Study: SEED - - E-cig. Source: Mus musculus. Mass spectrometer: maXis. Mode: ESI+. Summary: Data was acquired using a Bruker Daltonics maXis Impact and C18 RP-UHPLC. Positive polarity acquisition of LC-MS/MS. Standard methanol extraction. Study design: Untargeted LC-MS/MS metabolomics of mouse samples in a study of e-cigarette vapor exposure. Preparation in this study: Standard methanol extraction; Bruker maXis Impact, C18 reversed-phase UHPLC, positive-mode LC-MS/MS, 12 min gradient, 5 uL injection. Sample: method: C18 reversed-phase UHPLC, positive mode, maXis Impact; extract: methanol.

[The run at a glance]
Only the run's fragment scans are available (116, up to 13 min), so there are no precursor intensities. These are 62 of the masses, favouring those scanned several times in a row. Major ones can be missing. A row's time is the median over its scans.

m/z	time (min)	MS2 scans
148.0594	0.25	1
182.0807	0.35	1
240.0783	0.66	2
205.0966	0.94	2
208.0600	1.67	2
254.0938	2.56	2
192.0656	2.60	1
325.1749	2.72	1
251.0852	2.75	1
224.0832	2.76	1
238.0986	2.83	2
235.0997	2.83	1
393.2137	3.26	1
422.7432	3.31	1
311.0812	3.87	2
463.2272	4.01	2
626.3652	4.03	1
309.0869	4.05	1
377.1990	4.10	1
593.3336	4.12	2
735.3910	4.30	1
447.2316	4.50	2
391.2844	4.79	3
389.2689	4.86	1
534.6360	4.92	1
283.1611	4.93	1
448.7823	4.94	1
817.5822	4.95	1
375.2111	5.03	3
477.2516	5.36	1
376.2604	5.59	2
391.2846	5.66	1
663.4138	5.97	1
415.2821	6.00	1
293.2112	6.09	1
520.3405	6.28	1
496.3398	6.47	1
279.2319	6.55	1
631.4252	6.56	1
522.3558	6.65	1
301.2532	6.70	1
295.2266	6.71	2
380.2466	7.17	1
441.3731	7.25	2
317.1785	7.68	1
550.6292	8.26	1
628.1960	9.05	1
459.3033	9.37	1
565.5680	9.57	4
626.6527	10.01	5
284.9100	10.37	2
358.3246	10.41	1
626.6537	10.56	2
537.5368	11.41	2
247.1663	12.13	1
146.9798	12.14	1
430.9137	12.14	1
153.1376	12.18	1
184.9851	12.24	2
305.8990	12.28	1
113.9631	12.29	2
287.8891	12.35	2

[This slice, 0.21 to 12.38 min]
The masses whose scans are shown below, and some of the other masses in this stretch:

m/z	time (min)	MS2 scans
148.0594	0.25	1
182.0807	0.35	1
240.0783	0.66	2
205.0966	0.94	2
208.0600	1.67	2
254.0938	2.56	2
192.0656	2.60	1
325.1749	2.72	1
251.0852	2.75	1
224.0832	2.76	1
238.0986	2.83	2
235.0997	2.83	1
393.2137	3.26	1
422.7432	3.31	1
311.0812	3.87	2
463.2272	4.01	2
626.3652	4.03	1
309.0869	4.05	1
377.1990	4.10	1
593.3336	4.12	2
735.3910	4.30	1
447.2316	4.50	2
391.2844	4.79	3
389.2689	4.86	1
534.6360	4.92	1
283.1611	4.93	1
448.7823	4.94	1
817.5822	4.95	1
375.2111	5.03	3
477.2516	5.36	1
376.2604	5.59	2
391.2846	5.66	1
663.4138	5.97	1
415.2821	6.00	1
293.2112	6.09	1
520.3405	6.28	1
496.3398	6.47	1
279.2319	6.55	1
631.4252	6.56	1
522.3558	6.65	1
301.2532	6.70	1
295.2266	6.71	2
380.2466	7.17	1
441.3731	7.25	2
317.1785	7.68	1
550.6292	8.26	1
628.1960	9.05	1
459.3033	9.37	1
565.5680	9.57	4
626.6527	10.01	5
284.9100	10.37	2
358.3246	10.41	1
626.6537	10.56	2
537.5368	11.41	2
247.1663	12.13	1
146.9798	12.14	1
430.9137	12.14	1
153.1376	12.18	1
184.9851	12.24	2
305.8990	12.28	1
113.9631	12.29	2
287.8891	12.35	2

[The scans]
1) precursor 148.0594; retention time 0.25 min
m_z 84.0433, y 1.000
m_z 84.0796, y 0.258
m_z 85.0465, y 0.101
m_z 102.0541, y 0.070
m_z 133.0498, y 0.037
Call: Best structure, with high confidence: glutamic acid, NC(CCC(=O)O)C(=O)O (C5H9NO4, [M+H]+). Class: Carboxylic acids and derivatives.
Candidates for C5H9NO4 [M+H]+, with the chance of each: glutamic acid, NC(CCC(=O)O)C(=O)O, p=0.98; other, p=0.02
Fragment ions: m/z 84.0433 C4H6NO+ loss of CH2O2 + H2O; m/z 102.0541 C4H8NO2+ loss of CH2O2

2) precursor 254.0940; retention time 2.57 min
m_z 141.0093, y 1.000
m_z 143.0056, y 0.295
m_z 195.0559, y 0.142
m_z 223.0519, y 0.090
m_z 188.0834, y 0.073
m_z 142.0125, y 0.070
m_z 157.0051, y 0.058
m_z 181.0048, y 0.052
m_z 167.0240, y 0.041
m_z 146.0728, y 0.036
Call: The ion is C13H17ClNO2+.
Fragment ions: m/z 141.0093 C7H6ClO+ loss of C6H11NO; m/z 157.0051 C7H6ClO2+ loss of C6H11N; m/z 181.0048 C9H6ClO2+ loss of C4H11N; m/z 188.0834 C9H15ClNO+ loss of C4H2O; m/z 195.0559 C11H12ClO+ loss of C2H5NO; m/z 223.0519 C12H12ClO2+ loss of CH5N

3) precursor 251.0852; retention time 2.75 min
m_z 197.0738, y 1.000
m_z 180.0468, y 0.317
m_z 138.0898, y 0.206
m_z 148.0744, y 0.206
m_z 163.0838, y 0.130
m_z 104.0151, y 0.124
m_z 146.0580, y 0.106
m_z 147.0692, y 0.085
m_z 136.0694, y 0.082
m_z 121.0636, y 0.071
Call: Ranked ion formulas (unconfirmed): C12H15N2O2S+ 0.36.

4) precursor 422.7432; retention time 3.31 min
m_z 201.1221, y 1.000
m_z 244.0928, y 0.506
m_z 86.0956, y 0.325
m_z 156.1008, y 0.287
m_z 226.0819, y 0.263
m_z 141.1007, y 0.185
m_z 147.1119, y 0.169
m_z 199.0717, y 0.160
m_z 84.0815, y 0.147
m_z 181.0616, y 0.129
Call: Low-mass fragments fit 147.1119 C6H15N2O2+, 86.0956 C5H12N+.

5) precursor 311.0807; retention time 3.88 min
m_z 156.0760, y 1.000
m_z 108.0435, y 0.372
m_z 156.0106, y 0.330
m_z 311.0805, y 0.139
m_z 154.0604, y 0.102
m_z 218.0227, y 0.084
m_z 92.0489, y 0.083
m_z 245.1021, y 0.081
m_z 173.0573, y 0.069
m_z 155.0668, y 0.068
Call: Likely Sulfadimethoxine, COc1cc(NS(=O)(=O)c2ccc(N)cc2)nc(OC)n1 (C12H14N4O4S, [M+H]+). Class: Benzene and substituted derivatives.
Candidates for C12H14N4O4S [M+H]+, with the chance of each: Sulfadimethoxine, COc1cc(NS(=O)(=O)c2ccc(N)cc2)nc(OC)n1, p=0.79; sulphamoprine, COc1cc(OC)nc(NS(=O)(=O)c2ccc(N)cc2)n1, p=0.09; Sulfadoxine, COc1ncnc(NS(=O)(=O)c2ccc(N)cc2)c1OC, p=0.05; other, p=0.07
Fragment ions: m/z 92.0489 C6H6N+ (*c1ccc(N)cc1); m/z 108.0435 C6H6NO+; m/z 154.0604 C6H8N3O2+ (*Nc1cc(OC)nc(OC)n1); m/z 156.0106 C6H6NO2S+ (*S(=O)(=O)c1ccc(N)cc1); m/z 156.0760 C6H10N3O2+ (*Nc1cc(OC)nc(OC)n1); m/z 218.0227 C6H8N3O4S+ (*S(=O)(=O)Nc1cc(OC)nc(OC)n1); m/z 245.1021 C12H13N4O2+ loss of H2O2S; m/z 311.0805 C12H15N4O4S+ precursor

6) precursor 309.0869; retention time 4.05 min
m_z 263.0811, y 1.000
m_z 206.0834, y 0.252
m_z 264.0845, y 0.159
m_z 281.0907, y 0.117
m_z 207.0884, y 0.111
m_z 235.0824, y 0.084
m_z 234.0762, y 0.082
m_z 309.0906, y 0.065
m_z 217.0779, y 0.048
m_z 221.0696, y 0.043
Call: Likely Flazin, O=C(O)c1cc2c([nH]c3ccccc32)c(-c2ccc(CO)o2)n1 (C17H12N2O4, [M+H]+). Class: Harmala alkaloids.
Candidates for C17H12N2O4 [M+H]+, with the chance of each: Flazin, O=C(O)c1cc2c([nH]c3ccccc32)c(-c2ccc(CO)o2)n1, p=0.81; other, p=0.19
Fragment ions: m/z 206.0834 C14H10N2+•; m/z 221.0696 C14H9N2O+ loss of C3H4O3; m/z 263.0811 C16H11N2O2+ loss of CH2O2; m/z 281.0907 C16H13N2O3+ loss of CO

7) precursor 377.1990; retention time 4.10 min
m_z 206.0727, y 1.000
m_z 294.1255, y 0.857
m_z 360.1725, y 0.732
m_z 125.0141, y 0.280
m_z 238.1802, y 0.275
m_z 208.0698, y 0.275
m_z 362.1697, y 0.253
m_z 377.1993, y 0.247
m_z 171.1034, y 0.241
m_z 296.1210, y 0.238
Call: Unknown.

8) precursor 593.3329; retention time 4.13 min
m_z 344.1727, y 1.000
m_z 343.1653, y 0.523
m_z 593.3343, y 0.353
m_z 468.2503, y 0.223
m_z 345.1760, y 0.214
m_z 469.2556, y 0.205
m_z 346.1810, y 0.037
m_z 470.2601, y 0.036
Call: C33H45N4O6+; most likely C33H44N4O6 as [M+H]+. No structure assigned. Class: Tetrapyrroles and derivatives.
Candidates for C33H44N4O6 [M+H]+, with the chance of each: CCC1=C(C)C(Cc2[nH]c(C=C3N=C(CC4NC(=O)C(C)C4CC)C(C)=C3CCC(=O)O)c(CCC(=O)O)c2C)NC1=O (in silico), p=0.16; other, p=0.84
Fragment ions: m/z 343.1653 C19H23N2O4+; m/z 344.1727 C22H22N3O+; m/z 468.2503 C31H34NO3+; m/z 469.2556 C28H37O6+ loss of C5H8N4; m/z 593.3343 C33H45N4O6+ precursor

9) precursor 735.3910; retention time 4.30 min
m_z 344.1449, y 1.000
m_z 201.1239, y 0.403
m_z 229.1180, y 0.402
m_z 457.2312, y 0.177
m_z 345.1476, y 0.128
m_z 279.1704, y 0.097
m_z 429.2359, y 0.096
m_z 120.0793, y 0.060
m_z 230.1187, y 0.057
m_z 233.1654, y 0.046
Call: C35H55N6O11+; most likely C35H54N6O11 as [M+H]+. No structure assigned.
Fragment ions: m/z 120.0793 C8H10N+; m/z 279.1704 C15H23N2O3+; m/z 344.1449 C14H22N3O7+; m/z 429.2359 C24H33N2O5+; m/z 457.2312 C25H33N2O6+

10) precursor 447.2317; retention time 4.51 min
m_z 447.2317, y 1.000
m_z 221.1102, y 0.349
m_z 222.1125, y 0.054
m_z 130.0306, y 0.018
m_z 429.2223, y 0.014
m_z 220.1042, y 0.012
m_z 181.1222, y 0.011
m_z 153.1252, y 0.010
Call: Unassigned.

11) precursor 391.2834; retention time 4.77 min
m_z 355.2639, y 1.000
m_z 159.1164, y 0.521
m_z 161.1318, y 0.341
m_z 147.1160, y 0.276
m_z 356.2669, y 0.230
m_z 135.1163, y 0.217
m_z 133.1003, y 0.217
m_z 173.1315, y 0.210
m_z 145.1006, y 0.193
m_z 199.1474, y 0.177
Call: C24H39O4+; most likely C24H38O4 as [M+H]+. No structure assigned. Class: Steroids and steroid derivatives.
Candidates, with the chance of each: CC(CCC(=O)O)C1CCC2C3CC(=O)C4CC(O)CCC4(C)C3CCC12C as [M+H]+, p=0.16; 3beta,7beta-Dihydroxychol-5-en-24-oic Acid, CC(CCC(=O)O)C1CCC2C3C(O)C=C4CC(O)CCC4(C)C3CCC12C as [M+H]+, p=0.06; Muricholic acid, CC(CCC(=O)O)C1CCC2C3C(O)C(O)C4CC(O)CCC4(C)C3CCC12C as [M+H-H2O]+, p=0.04; 12alpha-hydroxy-3-oxo-5beta-cholan-24-oate, CC(CCC(=O)O)C1CCC2C3CCC4CC(=O)CCC4(C)C3CC(O)C12C as [M+H]+, p=0.04; other, p=0.70
Fragment ions: m/z 133.1003 C10H13+; m/z 135.1163 C10H15+; m/z 145.1006 C11H13+; m/z 147.1160 C11H15+; m/z 159.1164 C12H15+; m/z 161.1318 C12H17+; m/z 173.1315 C13H17+; m/z 199.1474 C15H19+ loss of C9H20O4

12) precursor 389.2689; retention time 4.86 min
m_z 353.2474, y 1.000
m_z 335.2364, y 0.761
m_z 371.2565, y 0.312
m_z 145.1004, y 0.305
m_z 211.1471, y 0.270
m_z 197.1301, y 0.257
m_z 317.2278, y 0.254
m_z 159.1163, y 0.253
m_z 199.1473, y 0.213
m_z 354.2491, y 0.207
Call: [M+H-H2O]+ of C24H38O5; best candidate, uncertain: 7-Ketodeoxycholic acid, CC(CCC(=O)O)C1CCC2C3C(=O)CC4CC(O)CCC4(C)C3CC(O)C12C. Class: Steroids and steroid derivatives.
Candidates, with the chance of each: 7-Ketodeoxycholic acid, CC(CCC(=O)O)C1CCC2C3C(=O)CC4CC(O)CCC4(C)C3CC(O)C12C as [M+H-H2O]+, p=0.68; CC(CCC(=O)O)C1CCC2C3=CCC4CC(O)CCC4(C)C3=CC(O)C21C as [M+H]+, p=0.04; other, p=0.28
Fragment ions: m/z 145.1004 C11H13+; m/z 159.1163 C12H15+; m/z 199.1473 C15H19+ loss of C9H18O4; m/z 211.1471 C16H19+ loss of C8H18O4; m/z 335.2364 C24H31O+ loss of 3 H2O; m/z 353.2474 C24H33O2+ loss of 2 H2O; m/z 371.2565 C24H35O3+ loss of H2O

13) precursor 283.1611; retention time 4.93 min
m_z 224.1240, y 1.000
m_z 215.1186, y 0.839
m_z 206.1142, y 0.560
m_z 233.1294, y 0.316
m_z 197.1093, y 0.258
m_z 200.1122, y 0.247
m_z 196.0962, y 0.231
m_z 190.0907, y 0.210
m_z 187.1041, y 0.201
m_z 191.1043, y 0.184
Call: Unassigned.

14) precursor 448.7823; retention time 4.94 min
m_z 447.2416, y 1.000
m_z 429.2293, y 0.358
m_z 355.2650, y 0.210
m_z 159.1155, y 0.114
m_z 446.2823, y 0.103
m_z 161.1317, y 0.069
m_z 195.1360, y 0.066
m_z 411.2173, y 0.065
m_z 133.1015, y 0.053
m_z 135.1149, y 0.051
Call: Low-mass fragments fit 161.1317 C12H17+, 159.1155 C12H15+, 133.1015 C10H13+.

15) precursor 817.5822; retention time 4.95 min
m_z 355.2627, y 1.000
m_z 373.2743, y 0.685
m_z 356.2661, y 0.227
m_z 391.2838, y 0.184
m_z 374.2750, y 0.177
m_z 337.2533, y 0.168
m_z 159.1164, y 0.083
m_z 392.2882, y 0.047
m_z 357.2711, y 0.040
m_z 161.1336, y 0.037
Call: The ion is C48H81O10+. A better scan would help confirm this.

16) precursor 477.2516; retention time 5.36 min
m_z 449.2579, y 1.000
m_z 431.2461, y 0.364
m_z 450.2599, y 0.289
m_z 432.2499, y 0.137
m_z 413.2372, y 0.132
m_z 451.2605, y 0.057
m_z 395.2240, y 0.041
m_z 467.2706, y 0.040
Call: Mass differences fit CH2O2 to 431.2461. Ranked ion formulas (unconfirmed): C24H37N4O4S+ 0.08.

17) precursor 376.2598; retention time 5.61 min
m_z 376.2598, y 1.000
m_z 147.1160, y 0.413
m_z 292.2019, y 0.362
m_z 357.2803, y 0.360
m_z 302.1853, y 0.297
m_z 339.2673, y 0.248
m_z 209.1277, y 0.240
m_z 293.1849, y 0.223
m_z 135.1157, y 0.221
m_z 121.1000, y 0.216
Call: [M+H]+ of C21H33N3O3; best candidate, uncertain: CC(C)(C)C(=O)Nc1cc(NC(=O)C(C)(C)C)cc(NC(=O)C(C)(C)C)c1. Class: Benzene and substituted derivatives. A better scan would help confirm this.
Candidates for C21H33N3O3 [M+H]+, with the chance of each: CC(C)(C)C(=O)Nc1cc(NC(=O)C(C)(C)C)cc(NC(=O)C(C)(C)C)c1, p=0.65; other, p=0.35
Fragment ions: m/z 121.1000 C9H13+; m/z 135.1157 C10H15+; m/z 147.1160 C11H15+; m/z 209.1277 C11H17N2O2+ loss of C10H17NO; m/z 293.1849 C16H25N2O3+ loss of C5H9N; m/z 302.1853 C17H24N3O2+ loss of C4H10O; m/z 376.2598 C21H34N3O3+ precursor

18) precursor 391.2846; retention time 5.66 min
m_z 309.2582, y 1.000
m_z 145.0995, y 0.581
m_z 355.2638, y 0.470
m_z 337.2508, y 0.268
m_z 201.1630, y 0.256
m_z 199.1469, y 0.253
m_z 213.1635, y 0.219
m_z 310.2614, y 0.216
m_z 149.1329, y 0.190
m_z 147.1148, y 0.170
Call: The ion is C24H39O4+. A better scan would help confirm this.

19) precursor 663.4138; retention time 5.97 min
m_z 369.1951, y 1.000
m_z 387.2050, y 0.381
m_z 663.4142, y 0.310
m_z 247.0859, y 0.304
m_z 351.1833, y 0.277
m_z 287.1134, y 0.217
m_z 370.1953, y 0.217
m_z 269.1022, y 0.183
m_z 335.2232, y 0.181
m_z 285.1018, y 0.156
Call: Ranked ion formulas (unconfirmed): C36H60N2O7P+ 0.09.

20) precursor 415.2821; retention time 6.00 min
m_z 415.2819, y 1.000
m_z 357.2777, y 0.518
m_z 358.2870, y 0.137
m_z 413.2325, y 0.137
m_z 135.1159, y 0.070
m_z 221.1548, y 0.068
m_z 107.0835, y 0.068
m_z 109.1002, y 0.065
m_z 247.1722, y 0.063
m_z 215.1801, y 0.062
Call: [M+Na]+ of C24H40O4; probably Deoxycholic acid, CC(CCC(=O)O)C1CCC2C3CCC4CC(O)CCC4(C)C3CC(O)C12C or a near isomer. Class: Steroids and steroid derivatives. A better scan would help confirm this.
Candidates for C24H40O4 [M+Na]+, with the chance of each: Deoxycholic acid, CC(CCC(=O)O)C1CCC2C3CCC4CC(O)CCC4(C)C3CC(O)C12C, p=0.41; CC(CCC(=O)O)C1CCC2C3CCC4CC(O)CCC4(C)C3C(O)CC12C, p=0.05; ChenoDeoxyCholic acid, CC(CCC(=O)O)C1CCC2C3C(O)CC4CC(O)CCC4(C)C3CCC12C, p=0.05; CC(CCC(=O)O)C1CC(O)C2C3CCC4CC(O)CCC4(C)C3CCC12C, p=0.03; Avideoxycholic acid, CC(CCC(=O)O)C1C(O)CC2C3CCC4CC(O)CCC4(C)C3CCC21C, p=0.03; other, p=0.43
Fragment ions: m/z 109.1002 C8H13+; m/z 135.1159 C10H15+; m/z 357.2777 C24H37O2+; m/z 358.2870 C24H38O2+•; m/z 415.2819 C24H40NaO4+ precursor

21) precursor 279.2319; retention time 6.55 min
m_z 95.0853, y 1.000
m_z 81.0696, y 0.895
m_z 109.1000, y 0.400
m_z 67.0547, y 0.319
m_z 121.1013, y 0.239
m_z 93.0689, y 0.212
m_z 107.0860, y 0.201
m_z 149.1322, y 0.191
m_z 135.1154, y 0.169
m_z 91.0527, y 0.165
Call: Probably FA 18:3, C18H30O2, as [M+H]+.
Fragment ions: m/z 67.0547 C5H7+; m/z 81.0696 C6H9+ loss of C12H22O2; m/z 93.0689 C7H9+ loss of C11H22O2; m/z 95.0853 C7H11+ loss of C11H20O2; m/z 107.0860 C8H11+ loss of C10H20O2; m/z 109.1000 C8H13+ loss of C10H18O2; m/z 121.1013 C9H13+ loss of C9H18O2; m/z 135.1154 C10H15+ loss of C8H16O2; m/z 149.1322 C11H17+ loss of C7H14O2

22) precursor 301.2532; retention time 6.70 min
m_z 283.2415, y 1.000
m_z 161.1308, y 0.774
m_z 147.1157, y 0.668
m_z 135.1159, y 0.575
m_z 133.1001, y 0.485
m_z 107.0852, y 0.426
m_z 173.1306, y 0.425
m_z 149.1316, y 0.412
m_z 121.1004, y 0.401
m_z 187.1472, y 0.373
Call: The ion is C21H33O+. Class: Steroids and steroid derivatives.
Fragment ions: m/z 107.0852 C8H11+ loss of C13H22O; m/z 121.1004 C9H13+ loss of C12H20O; m/z 133.1001 C10H13+ loss of C11H20O; m/z 135.1159 C10H15+ loss of C11H18O; m/z 147.1157 C11H15+ loss of C10H18O; m/z 149.1316 C11H17+ loss of C10H16O; m/z 161.1308 C12H17+ loss of C9H16O; m/z 187.1472 C14H19+ loss of C7H14O; m/z 283.2415 C21H31+ loss of H2O

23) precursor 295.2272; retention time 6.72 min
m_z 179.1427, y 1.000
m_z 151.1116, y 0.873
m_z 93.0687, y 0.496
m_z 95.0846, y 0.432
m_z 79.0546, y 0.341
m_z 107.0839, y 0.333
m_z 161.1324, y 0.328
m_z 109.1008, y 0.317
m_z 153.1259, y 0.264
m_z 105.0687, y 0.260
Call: C18H31O3+; most likely C18H30O3 as [M+H]+. No structure assigned.
Fragment ions: m/z 79.0546 C6H7+; m/z 93.0687 C7H9+; m/z 95.0846 C7H11+; m/z 105.0687 C8H9+ loss of C10H22O3; m/z 109.1008 C8H13+ loss of C10H18O3; m/z 151.1116 C10H15O+ loss of C8H16O2; m/z 153.1259 C10H17O+ loss of C8H14O2; m/z 161.1324 C12H17+ loss of C6H14O3; m/z 179.1427 C12H19O+ loss of C6H12O2

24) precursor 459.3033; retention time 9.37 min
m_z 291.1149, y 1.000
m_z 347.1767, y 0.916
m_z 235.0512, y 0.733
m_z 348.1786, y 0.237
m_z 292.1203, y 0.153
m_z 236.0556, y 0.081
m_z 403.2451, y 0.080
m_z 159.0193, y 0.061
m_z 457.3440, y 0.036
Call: C28H44O3P+; most likely C28H43O3P as [M+H]+. No structure assigned. Class: Benzene and substituted derivatives.
Candidates for C28H43O3P [M+H]+, with the chance of each: bis(2,4-ditert-butylphenyl) hydrogen phosphite, CC(C)(C)c1ccc(OP(O)Oc2ccc(C(C)(C)C)cc2C(C)(C)C)c(C(C)(C)C)c1, p=0.49; bis(3,5-ditert-butylphenyl) hydrogen phosphite, CC(C)(C)c1cc(OP(O)Oc2cc(C(C)(C)C)cc(C(C)(C)C)c2)cc(C(C)(C)C)c1, p=0.03; bis(3,4-ditert-butylphenyl) hydrogen phosphite, CC(C)(C)c1ccc(OP(O)Oc2ccc(C(C)(C)C)c(C(C)(C)C)c2)cc1C(C)(C)C, p=0.03; other, p=0.45
Fragment ions: m/z 159.0193 C6H8O3P+; m/z 235.0512 C12H12O3P+; m/z 347.1767 C20H28O3P+ loss of C8H16

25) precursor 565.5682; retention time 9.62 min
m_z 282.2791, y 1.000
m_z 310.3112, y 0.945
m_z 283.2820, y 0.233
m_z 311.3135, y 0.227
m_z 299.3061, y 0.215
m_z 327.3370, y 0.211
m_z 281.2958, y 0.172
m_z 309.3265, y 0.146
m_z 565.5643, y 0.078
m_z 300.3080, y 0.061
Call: Tentative composition C36H73N2O2+. This spectrum alone may not be enough to confirm it.

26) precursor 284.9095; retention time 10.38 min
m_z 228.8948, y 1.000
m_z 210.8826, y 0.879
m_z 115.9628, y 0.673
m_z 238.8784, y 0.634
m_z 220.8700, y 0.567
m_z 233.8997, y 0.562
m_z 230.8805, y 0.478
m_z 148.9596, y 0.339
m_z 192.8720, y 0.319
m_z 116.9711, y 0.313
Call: Likely inorganic or metal-containing ion.

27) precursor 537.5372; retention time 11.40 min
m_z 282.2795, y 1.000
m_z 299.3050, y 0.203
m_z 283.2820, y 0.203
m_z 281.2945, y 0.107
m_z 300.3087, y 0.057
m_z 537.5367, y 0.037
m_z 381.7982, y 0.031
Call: The ion is C34H69N2O2+. A better scan would help confirm this.

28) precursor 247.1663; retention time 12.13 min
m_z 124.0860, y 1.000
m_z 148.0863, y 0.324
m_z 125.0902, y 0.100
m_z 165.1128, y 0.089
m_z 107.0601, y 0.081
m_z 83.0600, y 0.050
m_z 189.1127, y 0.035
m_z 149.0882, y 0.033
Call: Tentative composition C12H19N6+.
Fragment ions: m/z 83.0600 C4H7N2+ loss of C8H12N4; m/z 107.0601 C6H7N2+ loss of C6H12N4; m/z 124.0860 C6H10N3+ loss of C6H9N3; m/z 148.0863 C8H10N3+ loss of C4H9N3; m/z 165.1128 C8H13N4+ loss of C4H6N2

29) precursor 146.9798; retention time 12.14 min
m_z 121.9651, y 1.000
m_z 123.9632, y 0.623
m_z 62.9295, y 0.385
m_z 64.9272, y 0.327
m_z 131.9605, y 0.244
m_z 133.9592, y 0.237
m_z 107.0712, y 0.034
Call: Likely inorganic or metal-containing ion.

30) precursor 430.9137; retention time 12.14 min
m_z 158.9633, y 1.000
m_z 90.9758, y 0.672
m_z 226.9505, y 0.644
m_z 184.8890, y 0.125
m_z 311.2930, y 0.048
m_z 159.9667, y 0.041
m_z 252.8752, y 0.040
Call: Likely salt cluster ion.

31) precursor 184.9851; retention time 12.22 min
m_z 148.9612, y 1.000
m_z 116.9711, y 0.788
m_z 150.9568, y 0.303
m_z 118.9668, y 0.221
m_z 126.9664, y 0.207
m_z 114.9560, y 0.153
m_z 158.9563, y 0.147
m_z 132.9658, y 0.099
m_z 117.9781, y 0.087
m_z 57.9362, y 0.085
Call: Likely inorganic or metal-containing ion.

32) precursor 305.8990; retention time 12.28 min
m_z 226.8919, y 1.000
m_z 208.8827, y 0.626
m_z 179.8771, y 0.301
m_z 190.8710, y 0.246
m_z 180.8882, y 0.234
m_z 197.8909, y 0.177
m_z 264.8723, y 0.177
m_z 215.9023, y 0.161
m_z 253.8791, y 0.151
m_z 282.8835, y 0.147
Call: Likely inorganic or metal-containing ion.

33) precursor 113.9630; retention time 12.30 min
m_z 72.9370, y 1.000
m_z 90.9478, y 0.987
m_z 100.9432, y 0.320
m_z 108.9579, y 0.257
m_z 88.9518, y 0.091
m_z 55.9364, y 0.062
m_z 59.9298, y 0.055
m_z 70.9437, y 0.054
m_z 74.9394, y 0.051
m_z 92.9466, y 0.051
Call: Likely inorganic or metal-containing ion.

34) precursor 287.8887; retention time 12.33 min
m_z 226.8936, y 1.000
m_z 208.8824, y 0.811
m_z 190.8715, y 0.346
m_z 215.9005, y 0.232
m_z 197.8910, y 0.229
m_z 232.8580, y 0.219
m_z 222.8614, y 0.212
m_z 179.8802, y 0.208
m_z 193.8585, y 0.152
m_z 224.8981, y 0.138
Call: Likely inorganic or metal-containing ion.

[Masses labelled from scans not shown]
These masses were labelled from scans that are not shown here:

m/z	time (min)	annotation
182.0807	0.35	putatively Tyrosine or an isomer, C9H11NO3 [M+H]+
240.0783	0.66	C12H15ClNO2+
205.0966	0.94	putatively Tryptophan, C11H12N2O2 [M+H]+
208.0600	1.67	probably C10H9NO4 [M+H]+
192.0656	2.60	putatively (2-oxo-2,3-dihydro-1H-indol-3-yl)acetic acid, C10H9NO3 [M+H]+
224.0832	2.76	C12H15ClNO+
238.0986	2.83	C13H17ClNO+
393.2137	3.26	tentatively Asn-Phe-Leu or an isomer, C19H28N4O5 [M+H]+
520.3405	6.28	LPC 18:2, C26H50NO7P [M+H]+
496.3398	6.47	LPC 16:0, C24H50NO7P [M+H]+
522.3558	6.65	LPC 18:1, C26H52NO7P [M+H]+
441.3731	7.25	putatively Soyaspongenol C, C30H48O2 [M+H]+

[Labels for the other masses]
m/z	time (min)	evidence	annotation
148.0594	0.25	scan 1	glutamic acid, C5H9NO4 [M+H]+
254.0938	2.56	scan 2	C13H17ClNO2+
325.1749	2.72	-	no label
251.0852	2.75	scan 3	no label
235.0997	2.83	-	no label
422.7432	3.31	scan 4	no label
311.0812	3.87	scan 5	likely Sulfadimethoxine, C12H14N4O4S [M+H]+, often an added standard
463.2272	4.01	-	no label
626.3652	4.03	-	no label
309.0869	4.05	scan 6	likely Flazin, C17H12N2O4 [M+H]+
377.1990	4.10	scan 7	no label
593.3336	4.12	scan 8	probably C33H44N4O6 [M+H]+
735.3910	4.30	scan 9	probably C35H54N6O11 [M+H]+
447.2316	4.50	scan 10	no label
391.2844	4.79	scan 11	probably C24H38O4 [M+H]+
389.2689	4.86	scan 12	tentatively 7-Ketodeoxycholic acid, C24H38O5 [M+H-H2O]+
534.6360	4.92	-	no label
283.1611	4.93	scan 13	no label
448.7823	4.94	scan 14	no label
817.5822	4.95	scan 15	probably C48H81O10+
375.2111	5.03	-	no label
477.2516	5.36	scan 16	no label
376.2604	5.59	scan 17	tentatively CC(C)(C)C(=O)Nc1cc(NC(=O)C(C)(C)C)cc(NC(=O)C(C)(C)C)c1, C21H33N3O3 [M+H]+, usually a lab contaminant
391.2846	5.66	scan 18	probably C24H39O4+
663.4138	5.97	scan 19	no label
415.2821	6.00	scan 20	likely Deoxycholic acid or an isomer, C24H40O4 [M+Na]+
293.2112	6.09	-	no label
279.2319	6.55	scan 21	likely FA 18:3, C18H30O2 [M+H]+
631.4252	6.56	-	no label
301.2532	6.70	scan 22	C21H33O+
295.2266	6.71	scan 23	probably C18H30O3 [M+H]+
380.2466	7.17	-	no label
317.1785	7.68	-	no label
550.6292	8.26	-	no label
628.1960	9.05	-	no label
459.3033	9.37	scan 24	probably C28H43O3P [M+H]+
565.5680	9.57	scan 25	tentatively C36H73N2O2+
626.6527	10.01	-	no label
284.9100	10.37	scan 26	probably an inorganic or metal-containing ion
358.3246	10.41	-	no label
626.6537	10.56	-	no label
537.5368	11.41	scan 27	probably C34H69N2O2+
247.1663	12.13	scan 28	tentatively C12H19N6+
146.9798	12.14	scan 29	probably an inorganic or metal-containing ion
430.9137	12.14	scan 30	probably a salt cluster ion
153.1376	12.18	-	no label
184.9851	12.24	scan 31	probably an inorganic or metal-containing ion
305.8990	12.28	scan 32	probably an inorganic or metal-containing ion
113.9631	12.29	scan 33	probably an inorganic or metal-containing ion
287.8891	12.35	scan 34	probably an inorganic or metal-containing ion